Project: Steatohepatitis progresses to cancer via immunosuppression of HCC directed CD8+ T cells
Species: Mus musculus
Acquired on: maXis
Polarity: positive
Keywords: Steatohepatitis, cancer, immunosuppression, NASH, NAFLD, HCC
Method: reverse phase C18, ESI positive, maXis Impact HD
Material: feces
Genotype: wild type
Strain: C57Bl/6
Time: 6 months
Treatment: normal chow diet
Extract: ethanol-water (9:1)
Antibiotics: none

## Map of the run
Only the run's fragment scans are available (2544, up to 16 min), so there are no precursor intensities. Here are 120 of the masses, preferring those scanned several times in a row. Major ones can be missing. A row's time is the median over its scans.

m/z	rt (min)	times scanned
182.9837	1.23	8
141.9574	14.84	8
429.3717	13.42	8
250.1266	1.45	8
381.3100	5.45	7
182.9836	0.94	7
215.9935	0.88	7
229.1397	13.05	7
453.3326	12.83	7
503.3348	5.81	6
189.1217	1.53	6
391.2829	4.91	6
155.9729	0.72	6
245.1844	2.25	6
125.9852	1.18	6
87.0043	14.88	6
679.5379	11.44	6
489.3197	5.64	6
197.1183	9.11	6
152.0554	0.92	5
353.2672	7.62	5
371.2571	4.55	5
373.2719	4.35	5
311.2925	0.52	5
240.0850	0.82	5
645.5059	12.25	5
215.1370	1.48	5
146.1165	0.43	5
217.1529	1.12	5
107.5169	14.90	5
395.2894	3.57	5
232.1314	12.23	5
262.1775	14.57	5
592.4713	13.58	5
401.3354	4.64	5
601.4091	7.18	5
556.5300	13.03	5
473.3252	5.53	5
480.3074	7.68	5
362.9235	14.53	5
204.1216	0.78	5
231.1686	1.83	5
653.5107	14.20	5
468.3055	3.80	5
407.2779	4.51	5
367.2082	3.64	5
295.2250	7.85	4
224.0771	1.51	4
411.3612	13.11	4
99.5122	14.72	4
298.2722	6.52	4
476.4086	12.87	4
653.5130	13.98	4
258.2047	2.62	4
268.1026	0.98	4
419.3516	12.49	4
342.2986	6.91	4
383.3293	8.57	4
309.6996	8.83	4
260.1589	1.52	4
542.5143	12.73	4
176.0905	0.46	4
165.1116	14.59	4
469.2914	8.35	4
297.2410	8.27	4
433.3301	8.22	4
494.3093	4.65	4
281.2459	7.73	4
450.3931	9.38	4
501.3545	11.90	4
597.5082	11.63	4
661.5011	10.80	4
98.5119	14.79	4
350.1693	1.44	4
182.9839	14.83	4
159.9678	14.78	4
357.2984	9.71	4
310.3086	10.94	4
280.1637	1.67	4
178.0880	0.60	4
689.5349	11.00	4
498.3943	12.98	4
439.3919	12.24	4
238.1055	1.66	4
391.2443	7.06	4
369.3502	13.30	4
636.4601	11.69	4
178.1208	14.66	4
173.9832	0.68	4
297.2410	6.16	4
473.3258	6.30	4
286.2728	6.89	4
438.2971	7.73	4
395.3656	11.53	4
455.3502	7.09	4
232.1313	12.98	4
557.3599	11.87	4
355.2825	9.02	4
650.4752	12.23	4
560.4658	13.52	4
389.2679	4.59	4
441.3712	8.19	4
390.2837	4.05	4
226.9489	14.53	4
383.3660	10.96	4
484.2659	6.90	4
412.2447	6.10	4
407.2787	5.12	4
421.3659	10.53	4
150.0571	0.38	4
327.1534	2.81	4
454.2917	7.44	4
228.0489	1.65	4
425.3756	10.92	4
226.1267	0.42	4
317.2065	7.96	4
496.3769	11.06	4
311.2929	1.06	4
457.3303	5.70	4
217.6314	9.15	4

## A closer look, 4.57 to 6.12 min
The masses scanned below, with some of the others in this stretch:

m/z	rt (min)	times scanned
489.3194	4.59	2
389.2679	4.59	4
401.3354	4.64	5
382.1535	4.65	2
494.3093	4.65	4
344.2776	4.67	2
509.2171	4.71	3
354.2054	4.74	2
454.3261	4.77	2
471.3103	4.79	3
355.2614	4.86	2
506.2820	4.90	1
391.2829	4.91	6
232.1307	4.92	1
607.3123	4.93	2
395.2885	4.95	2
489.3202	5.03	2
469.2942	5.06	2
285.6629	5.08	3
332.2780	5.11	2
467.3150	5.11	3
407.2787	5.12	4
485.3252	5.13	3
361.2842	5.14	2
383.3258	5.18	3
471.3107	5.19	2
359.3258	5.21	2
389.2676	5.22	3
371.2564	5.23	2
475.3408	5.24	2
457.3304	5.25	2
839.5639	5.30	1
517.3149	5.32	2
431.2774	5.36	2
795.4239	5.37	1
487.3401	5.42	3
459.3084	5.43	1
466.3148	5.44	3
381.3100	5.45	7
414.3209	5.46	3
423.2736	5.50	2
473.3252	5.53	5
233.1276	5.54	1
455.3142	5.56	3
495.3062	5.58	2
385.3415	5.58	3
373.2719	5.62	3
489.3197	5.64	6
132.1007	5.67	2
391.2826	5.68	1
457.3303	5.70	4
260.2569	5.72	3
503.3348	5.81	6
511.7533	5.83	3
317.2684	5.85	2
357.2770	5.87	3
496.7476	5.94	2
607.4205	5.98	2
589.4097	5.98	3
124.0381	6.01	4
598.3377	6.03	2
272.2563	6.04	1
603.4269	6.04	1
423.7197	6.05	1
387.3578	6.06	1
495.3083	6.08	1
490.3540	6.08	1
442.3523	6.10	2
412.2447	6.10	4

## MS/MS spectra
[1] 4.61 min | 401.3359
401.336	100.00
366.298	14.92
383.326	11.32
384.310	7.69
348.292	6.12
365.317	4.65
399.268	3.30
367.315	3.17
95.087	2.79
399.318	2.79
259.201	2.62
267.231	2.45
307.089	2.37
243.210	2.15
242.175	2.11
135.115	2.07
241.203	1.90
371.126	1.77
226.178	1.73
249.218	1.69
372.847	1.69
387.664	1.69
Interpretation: The ion is C22H45N2O4+. Estimated probability 0.91.

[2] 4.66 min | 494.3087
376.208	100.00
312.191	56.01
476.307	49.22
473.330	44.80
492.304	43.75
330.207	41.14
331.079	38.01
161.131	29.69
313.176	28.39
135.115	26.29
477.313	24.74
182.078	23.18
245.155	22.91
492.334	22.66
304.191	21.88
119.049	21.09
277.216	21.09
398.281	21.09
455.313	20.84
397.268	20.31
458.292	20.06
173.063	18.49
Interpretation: Best ion formula, uncertain: C27H44NO7+. This spectrum alone may not be enough to confirm it.

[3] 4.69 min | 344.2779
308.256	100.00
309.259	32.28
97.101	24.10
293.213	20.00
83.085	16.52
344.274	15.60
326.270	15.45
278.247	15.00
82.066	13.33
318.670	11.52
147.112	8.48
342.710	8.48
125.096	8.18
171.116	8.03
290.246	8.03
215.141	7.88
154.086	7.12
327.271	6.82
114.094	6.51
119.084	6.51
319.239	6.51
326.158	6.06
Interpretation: The ion is C19H38NO4+. Estimated probability 0.98.

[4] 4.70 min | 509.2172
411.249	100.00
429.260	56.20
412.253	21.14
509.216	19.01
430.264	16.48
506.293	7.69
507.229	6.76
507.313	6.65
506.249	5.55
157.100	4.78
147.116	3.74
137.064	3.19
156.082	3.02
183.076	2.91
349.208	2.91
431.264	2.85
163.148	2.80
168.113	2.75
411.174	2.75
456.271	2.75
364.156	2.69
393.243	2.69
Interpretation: Fragments: 429.260 C24H38NaO5+, 411.249 C24H36NaO4+, 157.100 C12H13+. C24H38NaO8S+; most likely C24H38O8S as [M+Na]+. No structure assigned. Estimated probability 0.94. Likely class: Steroids and steroid derivatives.
Possible structures for C24H38O8S [M+Na]+ (probability):
CC(CCC(=O)O)C1CCC2C3C(O)CC4CC(OS(=O)(=O)O)CCC4(C)C3CC(=O)C12C (in silico): 0.13
CC(CCC(=O)O)C1CCC2C3C(OS(=O)(=O)O)CC4CC(=O)CCC4(C)C3CC(O)C12C: 0.13
CC(CCC(=O)O)C1CCC2C3C(=O)CC4CC(O)CCC4(C)C3CC(OS(=O)(=O)O)C12C (in silico): 0.03
something else: 0.71

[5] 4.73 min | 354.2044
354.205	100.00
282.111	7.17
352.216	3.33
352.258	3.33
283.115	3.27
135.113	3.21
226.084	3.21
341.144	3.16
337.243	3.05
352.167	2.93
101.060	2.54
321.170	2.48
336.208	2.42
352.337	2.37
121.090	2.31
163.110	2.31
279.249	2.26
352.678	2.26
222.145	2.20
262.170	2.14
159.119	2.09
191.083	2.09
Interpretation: Small ions: 101.060 C5H9O2+. No confident formula. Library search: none.

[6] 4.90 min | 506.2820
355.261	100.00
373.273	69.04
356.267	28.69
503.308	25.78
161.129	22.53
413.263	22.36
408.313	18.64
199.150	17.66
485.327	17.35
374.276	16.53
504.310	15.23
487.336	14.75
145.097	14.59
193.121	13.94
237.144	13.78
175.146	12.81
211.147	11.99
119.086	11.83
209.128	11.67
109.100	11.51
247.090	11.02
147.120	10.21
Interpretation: No confident formula. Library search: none.

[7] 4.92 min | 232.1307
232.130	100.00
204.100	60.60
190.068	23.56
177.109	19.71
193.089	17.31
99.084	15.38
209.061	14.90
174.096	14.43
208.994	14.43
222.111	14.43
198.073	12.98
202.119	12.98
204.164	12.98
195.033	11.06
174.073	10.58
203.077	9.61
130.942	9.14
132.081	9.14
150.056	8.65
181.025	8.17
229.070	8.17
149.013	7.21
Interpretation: Losses from the precursor: C2H4 to 204.100, CH2O to 202.119. No confident formula. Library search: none.

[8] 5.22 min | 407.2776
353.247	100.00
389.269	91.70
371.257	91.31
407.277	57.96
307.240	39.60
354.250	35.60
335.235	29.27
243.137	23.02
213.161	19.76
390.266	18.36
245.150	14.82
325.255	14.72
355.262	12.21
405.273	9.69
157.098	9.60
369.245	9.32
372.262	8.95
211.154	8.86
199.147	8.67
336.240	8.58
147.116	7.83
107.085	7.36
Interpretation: The ion is C24H39O5+. Estimated probability 1.00. Likely class: Steroids and steroid derivatives.

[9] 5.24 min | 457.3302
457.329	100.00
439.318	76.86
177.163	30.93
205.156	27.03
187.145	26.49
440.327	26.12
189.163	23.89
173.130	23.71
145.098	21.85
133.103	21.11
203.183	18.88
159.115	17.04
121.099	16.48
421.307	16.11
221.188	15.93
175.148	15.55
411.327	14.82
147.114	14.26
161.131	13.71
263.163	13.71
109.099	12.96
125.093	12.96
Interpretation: The ion is C29H45O4+. Estimated probability 0.93.
Possible structures for C29H44O4 [M+H]+ (probability):
30-Norhederagenin, C=C1CCC2(C(=O)O)CCC3(C)C(=CCC4C5(C)CCC(O)C(C)(CO)C5CCC43C)C2C1: 0.20
C=C1CCC2(C(=O)O)CCC3(C)C(=CCC4C5(C)CC(O)C(O)C(C)(C)C5CCC43C)C2C1: 0.03
something else: 0.77

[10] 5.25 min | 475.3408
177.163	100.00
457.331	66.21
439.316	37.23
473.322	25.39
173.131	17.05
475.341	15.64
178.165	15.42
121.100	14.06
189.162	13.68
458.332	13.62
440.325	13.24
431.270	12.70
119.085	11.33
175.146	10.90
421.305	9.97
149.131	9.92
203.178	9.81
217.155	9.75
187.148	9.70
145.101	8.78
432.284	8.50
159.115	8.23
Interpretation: The ion is C29H47O5+. Estimated probability 1.00.

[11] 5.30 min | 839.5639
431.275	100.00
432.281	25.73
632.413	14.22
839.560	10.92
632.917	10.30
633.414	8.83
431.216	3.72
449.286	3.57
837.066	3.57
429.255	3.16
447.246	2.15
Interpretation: The ion is C48H80NaO10+. Estimated probability 1.00. Likely class: Steroids and steroid derivatives.

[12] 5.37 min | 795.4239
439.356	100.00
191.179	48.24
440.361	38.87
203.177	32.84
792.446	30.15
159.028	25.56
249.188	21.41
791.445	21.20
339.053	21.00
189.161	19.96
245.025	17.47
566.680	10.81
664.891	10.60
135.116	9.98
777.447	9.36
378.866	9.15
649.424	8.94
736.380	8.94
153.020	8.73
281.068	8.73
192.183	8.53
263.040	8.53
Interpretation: Small ions: 135.116 C10H15+. No confident formula. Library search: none.

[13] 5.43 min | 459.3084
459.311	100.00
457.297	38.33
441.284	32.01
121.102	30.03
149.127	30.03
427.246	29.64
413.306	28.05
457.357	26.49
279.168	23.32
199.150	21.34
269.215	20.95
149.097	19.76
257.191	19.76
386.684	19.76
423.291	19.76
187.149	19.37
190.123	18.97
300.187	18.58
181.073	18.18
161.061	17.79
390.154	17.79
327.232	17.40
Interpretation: Best ion formula, uncertain: C28H43O5+. This spectrum alone may not be enough to confirm it.

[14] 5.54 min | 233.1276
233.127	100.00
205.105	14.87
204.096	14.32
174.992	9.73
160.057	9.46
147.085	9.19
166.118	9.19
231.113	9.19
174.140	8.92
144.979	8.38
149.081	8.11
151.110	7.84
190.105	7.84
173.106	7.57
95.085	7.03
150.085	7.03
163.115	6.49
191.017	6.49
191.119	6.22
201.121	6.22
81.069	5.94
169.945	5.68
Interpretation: Losses from the precursor: C2H4O2 to 173.106. Small ions: 95.085 C7H11+. No confident formula. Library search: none.

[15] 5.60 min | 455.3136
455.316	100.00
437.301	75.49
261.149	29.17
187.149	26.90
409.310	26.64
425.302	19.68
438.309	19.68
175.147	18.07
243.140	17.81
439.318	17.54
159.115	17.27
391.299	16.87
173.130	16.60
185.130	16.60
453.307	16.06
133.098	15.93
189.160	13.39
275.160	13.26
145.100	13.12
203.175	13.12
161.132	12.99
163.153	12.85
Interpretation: The ion is C29H43O4+. Estimated probability 1.00.

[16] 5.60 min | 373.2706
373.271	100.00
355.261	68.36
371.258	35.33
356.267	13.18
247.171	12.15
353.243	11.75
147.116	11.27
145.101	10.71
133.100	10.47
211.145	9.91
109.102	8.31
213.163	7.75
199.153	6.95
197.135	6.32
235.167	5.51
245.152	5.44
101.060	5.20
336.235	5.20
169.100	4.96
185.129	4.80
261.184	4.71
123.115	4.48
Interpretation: Best ion formula, uncertain: C24H37O3+. Estimated probability 0.83. Likely class: Steroids and steroid derivatives.

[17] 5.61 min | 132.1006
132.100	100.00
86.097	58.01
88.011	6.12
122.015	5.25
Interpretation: C6H14NO2+; most likely C6H13NO2 as [M+H]+. No structure assigned. Estimated probability 0.93. Likely class: Carboxylic acids and derivatives.

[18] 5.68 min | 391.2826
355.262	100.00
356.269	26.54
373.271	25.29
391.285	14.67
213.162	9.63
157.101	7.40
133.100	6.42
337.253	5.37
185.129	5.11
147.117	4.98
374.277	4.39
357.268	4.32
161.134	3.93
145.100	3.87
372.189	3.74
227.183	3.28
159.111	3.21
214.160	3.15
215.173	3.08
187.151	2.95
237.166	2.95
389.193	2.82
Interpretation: Losses from the precursor: H2O to 373.271, 2 H2O to 355.262. [M+H-H2O]+ of C24H40O5; probably cholic acid, CC(CCC(=O)O)C1CCC2C3C(O)CC4CC(O)CCC4(C)C3CC(O)C12C or a near isomer. Estimated probability 0.75. Likely class: Steroids and steroid derivatives.
Possible structures (probability):
cholic acid, CC(CCC(=O)O)C1CCC2C3C(O)CC4CC(O)CCC4(C)C3CC(O)C12C as [M+H-H2O]+: 0.35
CC(CCC(=O)O)C1CCC2C3CCC4CC(O)CCC4(C)C34OC4CC12C as [M+H]+: 0.04
3beta-Hydroxy-11-oxo-5beta-cholan-24-oic Acid, CC(CCC(=O)O)C1CCC2C3CCC4CC(O)CCC4(C)C3C(=O)CC12C as [M+H]+: 0.04
CC(CCC(=O)O)C1CCC2C3C(O)CC4CC(O)CCC4(C)C3C(O)CC12C as [M+H-H2O]+: 0.04
3alpha,12alpha,15alpha-Trihydroxy-5beta-cholan-24-oic Acid, CC(CCC(=O)O)C1CC(O)C2C3CCC4CC(O)CCC4(C)C3CC(O)C12C as [M+H-H2O]+: 0.04
something else: 0.49

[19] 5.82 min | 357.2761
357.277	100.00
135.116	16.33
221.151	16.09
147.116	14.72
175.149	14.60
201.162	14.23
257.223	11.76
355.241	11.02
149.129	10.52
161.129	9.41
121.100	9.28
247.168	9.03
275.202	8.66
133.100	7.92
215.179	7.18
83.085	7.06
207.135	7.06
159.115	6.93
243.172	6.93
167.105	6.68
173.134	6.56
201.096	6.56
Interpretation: Assigned product ions: 221.151 C14H21O2+, 201.162 C15H21+, 147.116 C11H15+, 135.116 C10H15+. The ion is C24H37O2+. Estimated probability 0.90.

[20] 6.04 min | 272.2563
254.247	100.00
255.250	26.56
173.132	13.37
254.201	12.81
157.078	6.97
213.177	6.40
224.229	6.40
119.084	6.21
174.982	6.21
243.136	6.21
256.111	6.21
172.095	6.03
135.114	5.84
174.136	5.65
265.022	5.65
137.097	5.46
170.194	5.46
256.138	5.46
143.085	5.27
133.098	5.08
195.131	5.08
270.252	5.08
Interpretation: Fragment formulas: 254.247 C16H32NO+, 119.084 C9H11+. Best ion formula, uncertain: C16H34NO2+. Estimated probability 0.88.

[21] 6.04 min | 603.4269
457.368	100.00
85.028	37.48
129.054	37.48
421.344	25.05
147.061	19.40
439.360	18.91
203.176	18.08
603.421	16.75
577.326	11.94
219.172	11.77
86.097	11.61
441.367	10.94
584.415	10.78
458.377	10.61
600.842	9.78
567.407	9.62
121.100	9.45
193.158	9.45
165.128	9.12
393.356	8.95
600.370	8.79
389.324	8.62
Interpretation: Losses from the precursor: C6H10O4 to 457.368. Small ions: 121.100 C9H13+, 86.097 C5H12N+, 85.028 C4H5O2+. No confident formula. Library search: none.

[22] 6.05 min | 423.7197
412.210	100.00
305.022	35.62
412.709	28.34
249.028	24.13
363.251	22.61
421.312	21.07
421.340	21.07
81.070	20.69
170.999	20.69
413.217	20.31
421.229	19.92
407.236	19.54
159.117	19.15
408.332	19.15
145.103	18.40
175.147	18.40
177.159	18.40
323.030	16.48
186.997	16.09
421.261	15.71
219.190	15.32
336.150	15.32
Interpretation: Small ions: 159.117 C12H15+, 81.070 C6H9+. No confident formula. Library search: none.

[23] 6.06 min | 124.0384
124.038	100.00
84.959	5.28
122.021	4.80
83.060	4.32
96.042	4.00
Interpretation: Best ion formula, uncertain: C6H6NO2+. A better scan would help confirm this.

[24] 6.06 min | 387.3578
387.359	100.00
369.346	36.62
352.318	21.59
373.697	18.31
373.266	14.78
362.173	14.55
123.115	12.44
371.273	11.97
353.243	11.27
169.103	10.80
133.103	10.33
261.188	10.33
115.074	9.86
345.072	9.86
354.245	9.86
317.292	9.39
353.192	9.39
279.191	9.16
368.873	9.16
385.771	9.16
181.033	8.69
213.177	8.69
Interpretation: Losses from the precursor: H2O to 369.346, H2O + NH3 to 352.318. Best ion formula, uncertain: C22H47N2O3+. A better scan would help confirm this.

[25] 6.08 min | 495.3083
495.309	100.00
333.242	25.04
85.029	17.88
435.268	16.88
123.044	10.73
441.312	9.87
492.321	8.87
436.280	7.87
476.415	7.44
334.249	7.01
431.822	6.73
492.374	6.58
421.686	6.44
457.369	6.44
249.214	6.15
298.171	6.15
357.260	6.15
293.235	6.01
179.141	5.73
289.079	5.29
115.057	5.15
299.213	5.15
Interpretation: Best ion formula, uncertain: C29H44NaO5+. Another ion of the same compound would help confirm this.

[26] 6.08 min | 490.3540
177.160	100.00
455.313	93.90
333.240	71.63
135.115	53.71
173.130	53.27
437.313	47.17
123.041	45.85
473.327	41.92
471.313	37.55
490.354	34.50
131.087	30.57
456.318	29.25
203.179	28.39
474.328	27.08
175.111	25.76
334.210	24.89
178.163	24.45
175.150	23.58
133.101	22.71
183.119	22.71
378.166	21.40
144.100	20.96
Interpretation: Losses from the precursor: NH3 to 473.327, H2O + NH3 to 455.313. Small ions: 133.101 C10H13+. No confident formula. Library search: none.

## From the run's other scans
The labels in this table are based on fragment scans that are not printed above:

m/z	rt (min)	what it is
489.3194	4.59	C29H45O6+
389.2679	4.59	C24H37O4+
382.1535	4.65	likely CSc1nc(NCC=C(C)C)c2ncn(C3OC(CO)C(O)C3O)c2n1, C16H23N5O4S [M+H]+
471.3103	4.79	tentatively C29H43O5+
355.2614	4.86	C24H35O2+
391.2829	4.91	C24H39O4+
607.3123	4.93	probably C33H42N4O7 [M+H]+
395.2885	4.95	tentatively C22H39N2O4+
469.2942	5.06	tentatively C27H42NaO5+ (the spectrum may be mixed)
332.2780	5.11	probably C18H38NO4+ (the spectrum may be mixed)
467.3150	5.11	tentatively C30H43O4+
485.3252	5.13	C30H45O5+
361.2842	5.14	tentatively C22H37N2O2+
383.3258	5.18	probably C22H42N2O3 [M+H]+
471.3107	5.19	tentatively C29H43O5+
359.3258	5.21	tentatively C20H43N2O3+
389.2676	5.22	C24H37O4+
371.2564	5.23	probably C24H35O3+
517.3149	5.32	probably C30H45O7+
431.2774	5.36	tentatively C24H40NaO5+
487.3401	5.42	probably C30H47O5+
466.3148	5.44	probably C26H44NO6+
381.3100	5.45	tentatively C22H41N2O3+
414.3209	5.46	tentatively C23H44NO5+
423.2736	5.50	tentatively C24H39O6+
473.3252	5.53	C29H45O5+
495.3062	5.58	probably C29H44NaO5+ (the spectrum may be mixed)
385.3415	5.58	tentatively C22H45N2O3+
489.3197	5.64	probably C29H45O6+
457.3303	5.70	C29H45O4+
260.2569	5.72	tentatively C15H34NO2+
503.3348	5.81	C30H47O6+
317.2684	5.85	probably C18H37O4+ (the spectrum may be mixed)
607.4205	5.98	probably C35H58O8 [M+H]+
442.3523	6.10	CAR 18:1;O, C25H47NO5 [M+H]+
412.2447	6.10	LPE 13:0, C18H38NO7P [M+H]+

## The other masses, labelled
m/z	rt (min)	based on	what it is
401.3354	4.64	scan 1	C22H45N2O4+
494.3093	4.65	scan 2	tentatively C27H44NO7+
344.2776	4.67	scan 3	C19H38NO4+
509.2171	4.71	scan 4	probably C24H38O8S [M+Na]+
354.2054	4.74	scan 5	no label
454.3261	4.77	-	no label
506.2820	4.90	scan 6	no label
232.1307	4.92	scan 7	no label
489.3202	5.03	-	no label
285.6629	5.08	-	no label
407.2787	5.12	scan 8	C24H39O5+
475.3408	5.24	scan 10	C29H47O5+
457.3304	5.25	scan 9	C29H45O4+
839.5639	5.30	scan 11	C48H80NaO10+
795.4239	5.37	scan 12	no label
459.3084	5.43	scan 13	tentatively C28H43O5+
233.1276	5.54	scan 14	no label
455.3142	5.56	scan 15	C29H43O4+
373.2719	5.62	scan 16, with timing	probably [M+H-2H2O]+ of the molecule that gives 391.2826 (likely cholic acid or an isomer)
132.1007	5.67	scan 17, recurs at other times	probably C6H13NO2 [M+H]+ (perhaps background, or a peak's tail)
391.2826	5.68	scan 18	likely cholic acid or an isomer, C24H40O5 [M+H-H2O]+
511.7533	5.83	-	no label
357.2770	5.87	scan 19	C24H37O2+
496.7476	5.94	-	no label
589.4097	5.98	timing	probably [M+H-H2O]+ of the molecule that gives 607.4205 (C35H58O8)
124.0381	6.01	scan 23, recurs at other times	tentatively C6H6NO2+ (perhaps background, or a peak's tail)
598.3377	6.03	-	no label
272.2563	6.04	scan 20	tentatively C16H34NO2+
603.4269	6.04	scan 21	no label
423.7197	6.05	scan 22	no label
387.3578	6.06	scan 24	tentatively C22H47N2O3+
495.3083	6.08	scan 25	tentatively C29H44NaO5+
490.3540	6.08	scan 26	no label

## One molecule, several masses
- At 5.68 min, 2 masses probably come from one molecule, likely cholic acid or an isomer (C24H40O5): 391.2826 [M+H-H2O]+ and 373.2719 [M+H-2H2O]+.
- At 5.98 min, 2 masses probably come from one molecule, C35H58O8: 607.4205 [M+H]+ and 589.4097 [M+H-H2O]+.